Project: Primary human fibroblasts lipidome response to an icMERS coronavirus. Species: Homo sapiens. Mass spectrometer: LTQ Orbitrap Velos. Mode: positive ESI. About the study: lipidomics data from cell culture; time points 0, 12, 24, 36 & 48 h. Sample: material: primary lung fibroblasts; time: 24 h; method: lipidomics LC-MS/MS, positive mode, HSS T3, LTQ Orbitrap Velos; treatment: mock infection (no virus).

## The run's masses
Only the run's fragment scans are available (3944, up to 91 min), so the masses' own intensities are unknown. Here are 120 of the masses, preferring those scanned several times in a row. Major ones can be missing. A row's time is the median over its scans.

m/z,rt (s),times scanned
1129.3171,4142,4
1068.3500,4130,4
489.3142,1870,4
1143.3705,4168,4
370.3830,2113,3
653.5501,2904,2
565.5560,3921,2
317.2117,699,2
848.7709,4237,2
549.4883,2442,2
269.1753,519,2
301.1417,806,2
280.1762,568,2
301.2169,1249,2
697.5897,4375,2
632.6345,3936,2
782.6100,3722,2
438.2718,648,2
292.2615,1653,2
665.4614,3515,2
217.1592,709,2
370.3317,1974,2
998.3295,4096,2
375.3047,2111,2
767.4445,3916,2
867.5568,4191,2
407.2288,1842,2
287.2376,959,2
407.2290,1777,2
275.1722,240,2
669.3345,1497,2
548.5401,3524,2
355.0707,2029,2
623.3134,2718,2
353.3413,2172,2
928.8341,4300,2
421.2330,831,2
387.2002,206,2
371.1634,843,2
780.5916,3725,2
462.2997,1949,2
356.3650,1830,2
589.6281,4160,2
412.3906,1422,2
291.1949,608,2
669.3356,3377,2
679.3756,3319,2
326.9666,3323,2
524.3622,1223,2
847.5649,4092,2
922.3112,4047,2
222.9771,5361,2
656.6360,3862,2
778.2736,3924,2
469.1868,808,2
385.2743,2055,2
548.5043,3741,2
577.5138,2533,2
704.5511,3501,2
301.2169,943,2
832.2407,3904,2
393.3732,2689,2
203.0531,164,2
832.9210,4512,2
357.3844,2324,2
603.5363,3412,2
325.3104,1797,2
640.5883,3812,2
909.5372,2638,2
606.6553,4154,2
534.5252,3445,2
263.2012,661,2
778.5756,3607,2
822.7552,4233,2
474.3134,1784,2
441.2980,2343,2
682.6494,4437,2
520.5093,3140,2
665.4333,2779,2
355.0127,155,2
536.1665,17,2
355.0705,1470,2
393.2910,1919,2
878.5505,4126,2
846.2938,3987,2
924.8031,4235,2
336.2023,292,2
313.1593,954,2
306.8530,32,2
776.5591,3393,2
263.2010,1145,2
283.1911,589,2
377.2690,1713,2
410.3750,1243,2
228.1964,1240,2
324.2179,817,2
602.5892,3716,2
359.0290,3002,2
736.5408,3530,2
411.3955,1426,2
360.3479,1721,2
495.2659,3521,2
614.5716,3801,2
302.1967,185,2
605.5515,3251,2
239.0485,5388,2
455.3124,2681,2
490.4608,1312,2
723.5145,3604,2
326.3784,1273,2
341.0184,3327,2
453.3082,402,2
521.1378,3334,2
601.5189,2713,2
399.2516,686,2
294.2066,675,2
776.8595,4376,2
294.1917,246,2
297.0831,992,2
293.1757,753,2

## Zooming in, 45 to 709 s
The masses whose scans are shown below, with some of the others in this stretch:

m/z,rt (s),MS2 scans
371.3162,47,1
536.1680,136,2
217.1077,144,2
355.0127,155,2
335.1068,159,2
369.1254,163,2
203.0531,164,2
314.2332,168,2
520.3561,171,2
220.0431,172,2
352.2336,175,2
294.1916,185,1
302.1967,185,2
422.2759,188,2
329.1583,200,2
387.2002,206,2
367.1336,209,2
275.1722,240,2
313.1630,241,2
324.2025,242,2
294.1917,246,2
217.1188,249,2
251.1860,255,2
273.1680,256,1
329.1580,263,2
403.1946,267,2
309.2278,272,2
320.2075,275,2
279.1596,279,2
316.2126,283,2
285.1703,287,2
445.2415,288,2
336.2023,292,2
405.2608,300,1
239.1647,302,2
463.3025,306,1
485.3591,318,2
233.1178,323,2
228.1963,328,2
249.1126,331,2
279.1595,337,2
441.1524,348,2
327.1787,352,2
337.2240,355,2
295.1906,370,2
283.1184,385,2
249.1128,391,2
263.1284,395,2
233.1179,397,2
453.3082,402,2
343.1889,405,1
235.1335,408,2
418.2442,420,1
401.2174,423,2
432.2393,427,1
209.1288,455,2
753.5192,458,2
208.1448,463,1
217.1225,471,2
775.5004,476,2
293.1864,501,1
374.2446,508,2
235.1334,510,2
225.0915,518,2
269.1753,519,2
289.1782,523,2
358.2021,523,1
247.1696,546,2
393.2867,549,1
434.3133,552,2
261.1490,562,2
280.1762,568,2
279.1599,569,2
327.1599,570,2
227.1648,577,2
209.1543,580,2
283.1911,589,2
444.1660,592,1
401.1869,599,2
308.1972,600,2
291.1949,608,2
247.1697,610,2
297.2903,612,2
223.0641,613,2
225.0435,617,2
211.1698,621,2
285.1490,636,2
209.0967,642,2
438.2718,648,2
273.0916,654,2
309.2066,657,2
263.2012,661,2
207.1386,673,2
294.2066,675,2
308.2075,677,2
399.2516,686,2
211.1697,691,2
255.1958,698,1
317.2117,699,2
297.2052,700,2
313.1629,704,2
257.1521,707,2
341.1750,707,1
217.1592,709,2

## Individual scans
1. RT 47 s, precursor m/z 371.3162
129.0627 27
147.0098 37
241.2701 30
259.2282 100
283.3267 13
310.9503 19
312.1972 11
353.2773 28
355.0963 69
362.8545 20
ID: Ion formula probably C22H43O4+. Some main peaks are unassigned, so the spectrum may be mixed.

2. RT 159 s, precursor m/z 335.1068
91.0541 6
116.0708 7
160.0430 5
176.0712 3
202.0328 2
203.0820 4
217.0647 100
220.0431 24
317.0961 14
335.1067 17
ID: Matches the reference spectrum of Penicillin G. Formula C16H18N2O4S, ion [M+H]+, structure CC1(C)SC2C(N=C(O)Cc3ccccc3)C(=O)N2C1C(=O)O. Isomers are not excluded. Compound class: Organic acids and derivatives / Carboxylic acids and derivatives.
Assigned peaks: 335.1067: precursor | 317.0961: C16H17N2O3S+ | 220.0431: C11H10NO2S+ | 217.0647: C8H13N2O3S+ | 203.0820: C11H11N2O2+ | 176.0712: C10H10NO2+ | 160.0430: C6H10NO2S+ | 116.0708: C5H10NO2+ | 91.0541: C7H7+ benzyl/tropylium

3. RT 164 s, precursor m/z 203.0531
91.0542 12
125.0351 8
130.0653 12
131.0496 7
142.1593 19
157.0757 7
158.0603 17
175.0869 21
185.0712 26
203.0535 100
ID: Small ions: 130.0653 C9H8N+, 125.0351 C5H5N2O2+, 91.0542 C7H7+. Possible markers: 130.0653 (indole methylene), 91.0542 (benzyl or tropylium).

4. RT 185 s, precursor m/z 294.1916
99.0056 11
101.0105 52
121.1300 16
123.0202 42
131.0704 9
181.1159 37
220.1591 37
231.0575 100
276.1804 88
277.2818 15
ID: Neutral losses: H2O to 276.1804. Small ions: 131.0704 C6H11O3+.

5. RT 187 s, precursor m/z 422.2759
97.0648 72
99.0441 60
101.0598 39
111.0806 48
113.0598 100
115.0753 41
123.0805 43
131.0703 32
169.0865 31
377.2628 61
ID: Ion C20H40NO8+, likely [M+NH4]+ of C20H36O8; structure open.
Assigned peaks: 169.0865: C9H13O3+ | 131.0703: C6H11O3+ | 123.0805: C8H11O+ | 115.0753: C6H11O2+ | 113.0598: C6H9O2+ | 111.0806: C7H11O+ | 101.0598: C5H9O2+ | 99.0441: C5H7O2+ | 97.0648: C6H9O+

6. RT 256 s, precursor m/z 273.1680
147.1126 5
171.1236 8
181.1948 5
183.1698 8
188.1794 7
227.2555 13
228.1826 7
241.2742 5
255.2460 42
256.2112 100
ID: Small ions: 171.1236 C7H15N4O+.

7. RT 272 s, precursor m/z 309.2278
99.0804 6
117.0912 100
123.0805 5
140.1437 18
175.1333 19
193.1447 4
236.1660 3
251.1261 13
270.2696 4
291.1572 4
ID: Ion C15H33O6+, likely [M+H]+ of C15H32O6; structure open.
Possible structures for C15H32O6 [M+H]+ (probability): PPG (5), CC(O)COC(C)COC(C)COC(C)COC(C)CO, p=26% | OCCCOCCCOCCCOCCCOCCCO, p=6% | CC(O)COCC(C)OC(C)COCC(C)OC(C)CO, p=5% | COC(C)COCC(C)OCCOC(C)COCC(C)O, p=3% | not listed, p=60%
Assigned peaks: 193.1447: C9H21O4+ | 175.1333: C9H19O3+ | 123.0805: C8H11O+ | 117.0912: C6H13O2+ | 99.0804: C6H11O+

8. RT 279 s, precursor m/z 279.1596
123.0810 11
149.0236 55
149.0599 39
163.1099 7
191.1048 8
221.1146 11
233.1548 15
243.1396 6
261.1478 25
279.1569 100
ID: Ion formula C16H23O4+; adduct and structure open.
Assigned peaks: 279.1569: precursor | 261.1478: C16H21O3+ | 233.1548: C15H21O2+ | 149.0599: C9H9O2+ | 149.0236: C8H5O3+ | 123.0810: C8H11O+

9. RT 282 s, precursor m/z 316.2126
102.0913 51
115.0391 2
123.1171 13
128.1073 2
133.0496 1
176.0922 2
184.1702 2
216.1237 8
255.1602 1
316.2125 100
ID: Ion C16H30NO5+, likely [M+H]+ of C16H29NO5; structure open. Class: Fatty Acyls.
Possible structures for C16H29NO5 [M+H]+ (probability): COC(=O)CCC(=O)OCCN1C(C)(C)CC(O)CC1(C)C, p=11% | CC1(C)CC(OC(=O)CCCC(=O)O)CC(C)(C)N1CCO (in silico), p=3% | COC(=O)CCC(=O)OC1CC(C)(C)N(CCO)C(C)(C)C1 (in silico), p=3% | not listed, p=83%
Assigned peaks: 316.2125: precursor | 216.1237: C10H18NO4+ | 176.0922: C7H14NO4+ | 128.1073: C7H14NO+ | 123.1171: C9H15+ | 102.0913: C5H12NO+

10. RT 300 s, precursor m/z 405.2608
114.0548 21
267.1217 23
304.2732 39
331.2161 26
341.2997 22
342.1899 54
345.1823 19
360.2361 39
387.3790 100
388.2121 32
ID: Small ions: 114.0548 C5H8NO2+.

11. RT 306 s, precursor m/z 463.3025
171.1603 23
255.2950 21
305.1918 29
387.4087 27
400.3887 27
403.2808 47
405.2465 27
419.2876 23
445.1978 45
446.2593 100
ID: Neutral losses: C2H4O2 to 403.2808. Small ions: 171.1603 C8H19N4+.

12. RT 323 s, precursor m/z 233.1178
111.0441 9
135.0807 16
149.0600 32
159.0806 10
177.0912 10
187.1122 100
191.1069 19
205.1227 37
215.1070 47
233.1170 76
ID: Ion C14H17O3+, likely [M+H]+ of C14H16O3; structure open.
Assigned peaks: 233.1170: precursor | 215.1070: C14H15O2+ | 205.1227: C13H17O2+ | 191.1069: C12H15O2+ | 187.1122: C13H15O+ | 177.0912: C11H13O2+ | 159.0806: C11H11O+ | 149.0600: C9H9O2+ | 135.0807: C9H11O+ | 111.0441: C6H7O2+

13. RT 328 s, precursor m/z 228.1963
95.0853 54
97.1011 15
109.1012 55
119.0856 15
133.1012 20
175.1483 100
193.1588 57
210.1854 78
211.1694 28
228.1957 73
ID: Ion formula C13H26NO2+; adduct and structure open. Class: Fatty Acyls.
Assigned peaks: 228.1957: precursor | 211.1694: C13H23O2+ | 210.1854: C13H24NO+ | 193.1588: C13H21O+ | 175.1483: C13H19+ | 133.1012: C10H13+ | 119.0856: C9H11+ | 109.1012: C8H13+ | 97.1011: C7H13+ | 95.0853: C7H11+

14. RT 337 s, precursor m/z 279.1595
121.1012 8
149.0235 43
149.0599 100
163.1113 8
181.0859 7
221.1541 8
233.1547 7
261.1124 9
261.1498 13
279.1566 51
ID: Ion formula C16H23O4+; adduct and structure open.
Assigned peaks: 279.1566: precursor | 261.1498: C16H21O3+ | 233.1547: C15H21O2+ | 221.1541: C14H21O2+ | 181.0859: C10H13O3+ | 163.1113: C11H15O+ | 149.0599: C9H9O2+ | 149.0235: C8H5O3+ | 121.1012: C9H13+

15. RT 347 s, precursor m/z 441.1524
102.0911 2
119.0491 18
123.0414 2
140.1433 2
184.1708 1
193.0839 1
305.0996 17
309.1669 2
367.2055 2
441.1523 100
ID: Ion C22H26NaO8+, likely [M+Na]+ of C22H26O8; structure open. Class: Benzene and substituted derivatives.
Possible structures for C22H26O8 [M+Na]+ (probability): Cc1ccc(C(=O)OCC(O)C(O)C(O)C(O)COC(=O)c2ccc(C)cc2)cc1 (in silico), p=13% | O=C(Cc1ccccc1)OCC(O)C(O)C(O)C(O)COC(=O)Cc1ccccc1, p=3% | not listed, p=84%
Assigned peaks: 441.1523: precursor | 305.0996: C14H18NaO6+ | 193.0839: C9H14NaO3+ | 123.0414: C5H8NaO2+ | 119.0491: C8H7O+

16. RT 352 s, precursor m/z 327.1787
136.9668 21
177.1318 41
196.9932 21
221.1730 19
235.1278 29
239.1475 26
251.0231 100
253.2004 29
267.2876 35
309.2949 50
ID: Unassigned.

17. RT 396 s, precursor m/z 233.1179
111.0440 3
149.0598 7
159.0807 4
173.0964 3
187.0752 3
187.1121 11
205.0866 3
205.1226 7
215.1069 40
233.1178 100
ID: Ion formula C14H17O3+; adduct and structure open.
Assigned peaks: 233.1178: precursor | 215.1069: C14H15O2+ | 205.1226: C13H17O2+ | 205.0866: C12H13O3+ | 187.1121: C13H15O+ | 187.0752: C12H11O2+ | 173.0964: C12H13O+ | 159.0807: C11H11O+ | 149.0598: C9H9O2+ | 111.0440: C6H7O2+

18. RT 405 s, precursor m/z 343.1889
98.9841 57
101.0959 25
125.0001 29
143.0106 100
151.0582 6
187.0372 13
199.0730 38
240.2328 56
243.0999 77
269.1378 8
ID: Tentatively bis(2-butoxyethyl) 2-hydroxyethyl phosphate, CCCCOCCOP(=O)(OCCO)OCCOCCCC (C14H31O7P, [M+H]+). Class: Organic phosphoric acids and derivatives.
Possible structures for C14H31O7P [M+H]+ (probability): bis(2-butoxyethyl) 2-hydroxyethyl phosphate, CCCCOCCOP(=O)(OCCO)OCCOCCCC, p=60% | CCCCOCCOCCOP(=O)(O)OCCOCCCC (in silico), p=5% | not listed, p=35%
Assigned peaks: 243.0999: C8H20O6P+ | 199.0730: C6H16O5P+ | 187.0372: C4H12O6P+ | 143.0106: C2H8O5P+ | 125.0001: C2H6O4P+ | 101.0959: C6H13O+ | 98.9841: H4O4P+

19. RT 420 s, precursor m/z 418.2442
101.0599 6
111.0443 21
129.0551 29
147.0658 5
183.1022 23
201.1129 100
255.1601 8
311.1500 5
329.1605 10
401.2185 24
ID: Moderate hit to (AA-BD)2 cylic, O=C1CCCCC(=O)OCCCCOC(=O)CCCCC(=O)OCCCCO1; C20H32O8 as [M+NH4]+. The formula is firmer than the structure.
Assigned peaks: 401.2185: C20H33O8+ | 255.1601: C14H23O4+ | 201.1129: C10H17O4+ | 183.1022: C10H15O3+ | 147.0658: C6H11O4+ | 129.0551: C6H9O3+ | 111.0443: C6H7O2+ | 101.0599: C5H9O2+

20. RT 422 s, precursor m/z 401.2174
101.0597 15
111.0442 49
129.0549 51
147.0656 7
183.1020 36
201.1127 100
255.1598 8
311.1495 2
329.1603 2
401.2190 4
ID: Elutes with scan 19, and together they fit one molecule, C20H32O8, as [M+NH4]+ there and [M+H]+ here. The ion is then C20H33O8+.
Assigned peaks: 401.2190: precursor | 255.1598: C14H23O4+ | 201.1127: C10H17O4+ | 183.1020: C10H15O3+ | 147.0656: C6H11O4+ | 129.0549: C6H9O3+ | 111.0442: C6H7O2+ | 101.0597: C5H9O2+

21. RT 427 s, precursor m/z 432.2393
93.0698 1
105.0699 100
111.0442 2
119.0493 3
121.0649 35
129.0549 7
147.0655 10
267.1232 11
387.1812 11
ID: Ion formula probably C24H34NO6+.
Assigned peaks: 387.1812: C22H27O6+ | 267.1232: C14H19O5+ | 147.0655: C6H11O4+ | 129.0549: C6H9O3+ | 121.0649: C8H9O+ | 105.0699: C8H9+

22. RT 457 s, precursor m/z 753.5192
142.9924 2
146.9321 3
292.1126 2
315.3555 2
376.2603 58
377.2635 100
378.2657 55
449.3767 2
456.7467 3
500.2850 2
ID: The ion at 377.2635 would be the monomer if this is a proton-bound dimer. Ranked ion formulas (unconfirmed): C41H74N2O8P+, score 0.16.

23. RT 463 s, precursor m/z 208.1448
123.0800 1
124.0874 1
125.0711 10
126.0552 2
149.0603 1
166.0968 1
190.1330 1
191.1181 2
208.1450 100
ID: Ion C11H18N3O+, likely [M+H]+ of C11H17N3O; structure open.
Assigned peaks: 208.1450: precursor | 191.1181: C11H15N2O+ | 166.0968: C8H12N3O+ | 125.0711: C6H9N2O+ | 124.0874: C6H10N3+ | 123.0800: C8H11O+

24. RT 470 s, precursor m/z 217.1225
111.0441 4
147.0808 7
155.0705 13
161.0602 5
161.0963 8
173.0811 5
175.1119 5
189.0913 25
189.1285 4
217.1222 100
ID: Ion formula C14H17O2+; adduct and structure open.
Assigned peaks: 217.1222: precursor | 189.1285: C13H17O+ | 189.0913: C12H13O2+ | 175.1119: C12H15O+ | 161.0963: C11H13O+ | 161.0602: C10H9O2+ | 147.0808: C10H11O+ | 111.0441: C6H7O2+

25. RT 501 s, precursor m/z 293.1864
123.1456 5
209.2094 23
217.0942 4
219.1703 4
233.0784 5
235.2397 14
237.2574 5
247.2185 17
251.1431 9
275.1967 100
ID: Ion formula probably C16H25N2O3+. Some main peaks are unassigned, so the spectrum may be mixed.

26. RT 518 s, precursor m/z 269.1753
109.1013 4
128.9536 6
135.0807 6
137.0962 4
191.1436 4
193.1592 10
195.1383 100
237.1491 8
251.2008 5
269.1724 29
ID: Ion C15H25O4+, likely [M+H]+ of C15H24O4; structure open.
Assigned peaks: 269.1724: precursor | 237.1491: C14H21O3+ | 195.1383: C12H19O2+ | 193.1592: C13H21O+ | 191.1436: C13H19O+ | 137.0962: C9H13O+ | 135.0807: C9H11O+ | 109.1013: C8H13+

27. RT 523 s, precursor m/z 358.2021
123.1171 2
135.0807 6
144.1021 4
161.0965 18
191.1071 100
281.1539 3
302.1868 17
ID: Ion formula C21H28NO4+; adduct and structure open. Class: Benzene and substituted derivatives.
Assigned peaks: 302.1868: C19H26O3+• | 191.1071: C12H15O2+ | 161.0965: C11H13O+ | 135.0807: C9H11O+

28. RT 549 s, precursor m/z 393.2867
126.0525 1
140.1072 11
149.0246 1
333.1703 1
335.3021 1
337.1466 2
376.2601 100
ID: Ion formula C21H37N4O3+; adduct and structure open.
Assigned peaks: 376.2601: C21H34N3O3+ | 140.1072: C8H14NO+

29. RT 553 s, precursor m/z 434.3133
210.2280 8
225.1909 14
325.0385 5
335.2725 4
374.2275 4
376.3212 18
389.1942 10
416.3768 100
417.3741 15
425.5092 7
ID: Ion formula C23H40N5O3+; adduct and structure open. Another ion of the same compound would help confirm this. Some main peaks are unassigned, so the spectrum may be mixed.

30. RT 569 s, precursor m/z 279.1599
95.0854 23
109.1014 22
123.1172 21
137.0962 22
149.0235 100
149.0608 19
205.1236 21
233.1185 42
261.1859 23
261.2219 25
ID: Ion C16H23O4+, likely [M+H]+ of C16H22O4; structure open. Class: Benzene and substituted derivatives.
Assigned peaks: 233.1185: C14H17O3+ | 205.1236: C13H17O2+ | 149.0608: C9H9O2+ | 149.0235: C8H5O3+ | 137.0962: C9H13O+ | 123.1172: C9H15+ | 109.1014: C8H13+ | 95.0854: C7H11+

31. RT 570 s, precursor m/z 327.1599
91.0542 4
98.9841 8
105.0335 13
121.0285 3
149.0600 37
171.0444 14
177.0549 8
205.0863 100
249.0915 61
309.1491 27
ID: Ion formula C20H23O4+; adduct and structure open.
Assigned peaks: 309.1491: C20H21O3+ | 249.0915: C17H13O2+ | 205.0863: C12H13O3+ | 177.0549: C10H9O3+ | 171.0444: C11H7O2+ | 149.0600: C9H9O2+ | 105.0335: C7H5O+ | 91.0542: C7H7+

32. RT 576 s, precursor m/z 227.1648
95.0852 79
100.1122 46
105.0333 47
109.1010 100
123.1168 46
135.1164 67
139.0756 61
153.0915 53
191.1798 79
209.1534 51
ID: Ion C13H23O3+, likely [M+H]+ of C13H22O3; structure open.
Assigned peaks: 209.1534: C13H21O2+ | 153.0915: C9H13O2+ | 139.0756: C8H11O2+ | 135.1164: C10H15+ | 123.1168: C9H15+ | 109.1010: C8H13+ | 105.0333: C7H5O+ | 95.0852: C7H11+

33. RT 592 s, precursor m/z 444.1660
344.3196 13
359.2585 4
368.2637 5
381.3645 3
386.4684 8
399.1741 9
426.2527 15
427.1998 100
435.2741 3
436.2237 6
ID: Ion formula C23H26NO8+; adduct and structure open. A better scan would help confirm this. Some main peaks are unassigned, so the spectrum may be mixed.

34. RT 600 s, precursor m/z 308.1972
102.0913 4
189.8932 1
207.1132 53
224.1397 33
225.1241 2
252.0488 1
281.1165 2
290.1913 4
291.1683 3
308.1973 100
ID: Ion C16H26N3O3+, likely [M+H]+ of C16H25N3O3; structure open.
Assigned peaks: 308.1973: precursor | 224.1397: C11H18N3O2+ | 207.1132: C11H15N2O2+ | 102.0913: C5H12NO+

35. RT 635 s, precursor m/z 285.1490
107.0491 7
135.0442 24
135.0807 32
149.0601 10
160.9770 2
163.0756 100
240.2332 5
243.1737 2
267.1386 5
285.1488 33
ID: Ion formula C18H21O3+; adduct and structure open.
Assigned peaks: 285.1488: precursor | 267.1386: C18H19O2+ | 163.0756: C10H11O2+ | 149.0601: C9H9O2+ | 135.0807: C9H11O+ | 135.0442: C8H7O2+ | 107.0491: C7H7O+

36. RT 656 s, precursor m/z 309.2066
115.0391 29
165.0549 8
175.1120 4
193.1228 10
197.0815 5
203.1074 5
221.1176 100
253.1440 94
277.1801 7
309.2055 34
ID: Ion C18H29O4+, likely [M+H]+ of C18H28O4; structure open.
Assigned peaks: 309.2055: precursor | 277.1801: C17H25O3+ | 253.1440: C14H21O4+ | 221.1176: C13H17O3+ | 197.0815: C10H13O4+ | 193.1228: C12H17O2+ | 175.1120: C12H15O+ | 165.0549: C9H9O3+ | 115.0391: C5H7O3+

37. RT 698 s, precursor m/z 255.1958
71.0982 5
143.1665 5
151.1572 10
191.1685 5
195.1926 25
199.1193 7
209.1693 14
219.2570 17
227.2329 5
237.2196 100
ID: Ion formula C15H27O3+; adduct and structure open. A better scan would help confirm this. Some main peaks are unassigned, so the spectrum may be mixed.

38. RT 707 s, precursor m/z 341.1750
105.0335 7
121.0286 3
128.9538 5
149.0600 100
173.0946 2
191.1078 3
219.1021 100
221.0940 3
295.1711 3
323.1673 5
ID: Ion formula C21H25O4+; adduct and structure open.
Assigned peaks: 219.1021: C13H15O3+ | 149.0600: C9H9O2+ | 105.0335: C7H5O+

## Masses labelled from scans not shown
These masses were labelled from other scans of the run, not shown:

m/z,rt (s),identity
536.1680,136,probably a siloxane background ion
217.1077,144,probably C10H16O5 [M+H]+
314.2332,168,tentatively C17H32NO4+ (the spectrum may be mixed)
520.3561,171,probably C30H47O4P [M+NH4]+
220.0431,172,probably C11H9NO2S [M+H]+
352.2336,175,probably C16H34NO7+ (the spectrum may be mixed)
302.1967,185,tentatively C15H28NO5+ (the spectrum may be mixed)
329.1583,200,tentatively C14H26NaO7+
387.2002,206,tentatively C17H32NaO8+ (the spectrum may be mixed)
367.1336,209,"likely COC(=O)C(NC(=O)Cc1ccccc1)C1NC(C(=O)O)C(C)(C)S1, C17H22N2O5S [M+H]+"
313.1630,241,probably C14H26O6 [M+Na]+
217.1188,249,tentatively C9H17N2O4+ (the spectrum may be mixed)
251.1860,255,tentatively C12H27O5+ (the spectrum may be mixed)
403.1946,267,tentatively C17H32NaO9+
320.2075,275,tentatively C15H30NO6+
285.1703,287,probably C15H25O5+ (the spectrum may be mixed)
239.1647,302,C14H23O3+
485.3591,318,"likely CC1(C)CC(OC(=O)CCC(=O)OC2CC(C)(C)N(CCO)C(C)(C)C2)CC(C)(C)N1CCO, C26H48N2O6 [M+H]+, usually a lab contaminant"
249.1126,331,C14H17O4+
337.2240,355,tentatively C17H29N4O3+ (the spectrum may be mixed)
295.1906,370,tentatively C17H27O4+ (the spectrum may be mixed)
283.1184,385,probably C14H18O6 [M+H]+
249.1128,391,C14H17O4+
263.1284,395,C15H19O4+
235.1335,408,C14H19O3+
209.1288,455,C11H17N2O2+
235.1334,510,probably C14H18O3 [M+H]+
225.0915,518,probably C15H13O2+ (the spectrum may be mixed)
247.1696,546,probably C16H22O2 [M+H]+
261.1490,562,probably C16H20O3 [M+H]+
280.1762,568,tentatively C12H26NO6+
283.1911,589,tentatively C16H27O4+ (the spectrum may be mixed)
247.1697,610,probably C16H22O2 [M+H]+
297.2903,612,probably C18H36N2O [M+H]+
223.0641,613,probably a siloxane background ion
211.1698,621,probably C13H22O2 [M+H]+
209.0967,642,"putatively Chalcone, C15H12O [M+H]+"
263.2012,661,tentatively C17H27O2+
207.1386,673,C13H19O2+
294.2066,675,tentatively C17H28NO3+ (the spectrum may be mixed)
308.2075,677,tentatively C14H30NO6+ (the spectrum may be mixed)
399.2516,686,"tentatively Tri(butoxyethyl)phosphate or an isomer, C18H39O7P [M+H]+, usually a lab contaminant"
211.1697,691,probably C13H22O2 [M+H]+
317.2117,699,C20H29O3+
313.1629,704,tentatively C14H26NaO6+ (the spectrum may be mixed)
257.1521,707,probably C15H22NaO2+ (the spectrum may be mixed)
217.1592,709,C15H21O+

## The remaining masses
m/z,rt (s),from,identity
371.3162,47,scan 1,tentatively C22H43O4+ (the spectrum may be mixed)
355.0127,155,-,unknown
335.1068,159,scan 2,"putatively Penicillin G, C16H18N2O4S [M+H]+"
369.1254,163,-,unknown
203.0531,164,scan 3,unknown
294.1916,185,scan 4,unknown
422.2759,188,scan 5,probably C20H36O8 [M+NH4]+
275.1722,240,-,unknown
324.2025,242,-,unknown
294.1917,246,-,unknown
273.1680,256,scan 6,unknown
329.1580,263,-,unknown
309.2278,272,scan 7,probably C15H32O6 [M+H]+
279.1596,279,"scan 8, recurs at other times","C16H23O4+ (perhaps background, or a peak's tail)"
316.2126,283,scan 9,probably C16H29NO5 [M+H]+
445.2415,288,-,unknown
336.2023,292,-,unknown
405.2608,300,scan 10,unknown
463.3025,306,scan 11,unknown
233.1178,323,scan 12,probably C14H16O3 [M+H]+
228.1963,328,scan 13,C13H26NO2+
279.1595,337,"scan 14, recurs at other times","C16H23O4+ (perhaps background, or a peak's tail)"
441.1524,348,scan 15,probably C22H26O8 [M+Na]+
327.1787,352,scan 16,unknown
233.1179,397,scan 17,C14H17O3+
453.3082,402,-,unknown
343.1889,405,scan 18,"tentatively bis(2-butoxyethyl) 2-hydroxyethyl phosphate, C14H31O7P [M+H]+, usually a lab contaminant"
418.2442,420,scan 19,"tentatively (AA-BD)2 cylic or an isomer, C20H32O8 [M+NH4]+, usually a lab contaminant"
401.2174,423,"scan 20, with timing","probably [M+H]+ of the molecule that gives 418.2442 (tentatively (AA-BD)2 cylic or an isomer), usually a lab contaminant"
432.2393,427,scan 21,tentatively C24H34NO6+
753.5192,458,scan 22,unknown
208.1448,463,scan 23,probably C11H17N3O [M+H]+
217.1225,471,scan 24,C14H17O2+
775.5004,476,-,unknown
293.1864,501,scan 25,tentatively C16H25N2O3+ (the spectrum may be mixed)
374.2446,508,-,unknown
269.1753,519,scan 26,probably C15H24O4 [M+H]+
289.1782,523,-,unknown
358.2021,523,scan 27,C21H28NO4+
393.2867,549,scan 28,C21H37N4O3+
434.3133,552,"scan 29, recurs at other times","probably C23H40N5O3+ (the spectrum may be mixed) (perhaps background, or a peak's tail)"
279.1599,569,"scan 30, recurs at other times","probably C16H22O4 [M+H]+ (perhaps background, or a peak's tail)"
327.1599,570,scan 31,C20H23O4+
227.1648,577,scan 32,probably C13H22O3 [M+H]+
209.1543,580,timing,probably [M+H-H2O]+ of the molecule that gives 227.1648 (C13H22O3)
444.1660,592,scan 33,probably C23H26NO8+ (the spectrum may be mixed)
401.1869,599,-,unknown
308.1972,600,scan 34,probably C16H25N3O3 [M+H]+
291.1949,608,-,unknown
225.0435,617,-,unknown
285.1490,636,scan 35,C18H21O3+
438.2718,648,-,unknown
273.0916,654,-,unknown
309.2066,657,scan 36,probably C18H28O4 [M+H]+
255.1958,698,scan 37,probably C15H27O3+ (the spectrum may be mixed)
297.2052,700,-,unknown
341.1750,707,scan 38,C21H25O4+

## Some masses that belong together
- At 420 s, 2 masses probably come from one molecule, tentatively (AA-BD)2 cylic or an isomer (C20H32O8), usually a lab contaminant: 418.2442 [M+NH4]+ and 401.2174 [M+H]+.
- At 577 s, 2 masses probably come from one molecule, C13H22O3: 227.1648 [M+H]+ and 209.1543 [M+H-H2O]+.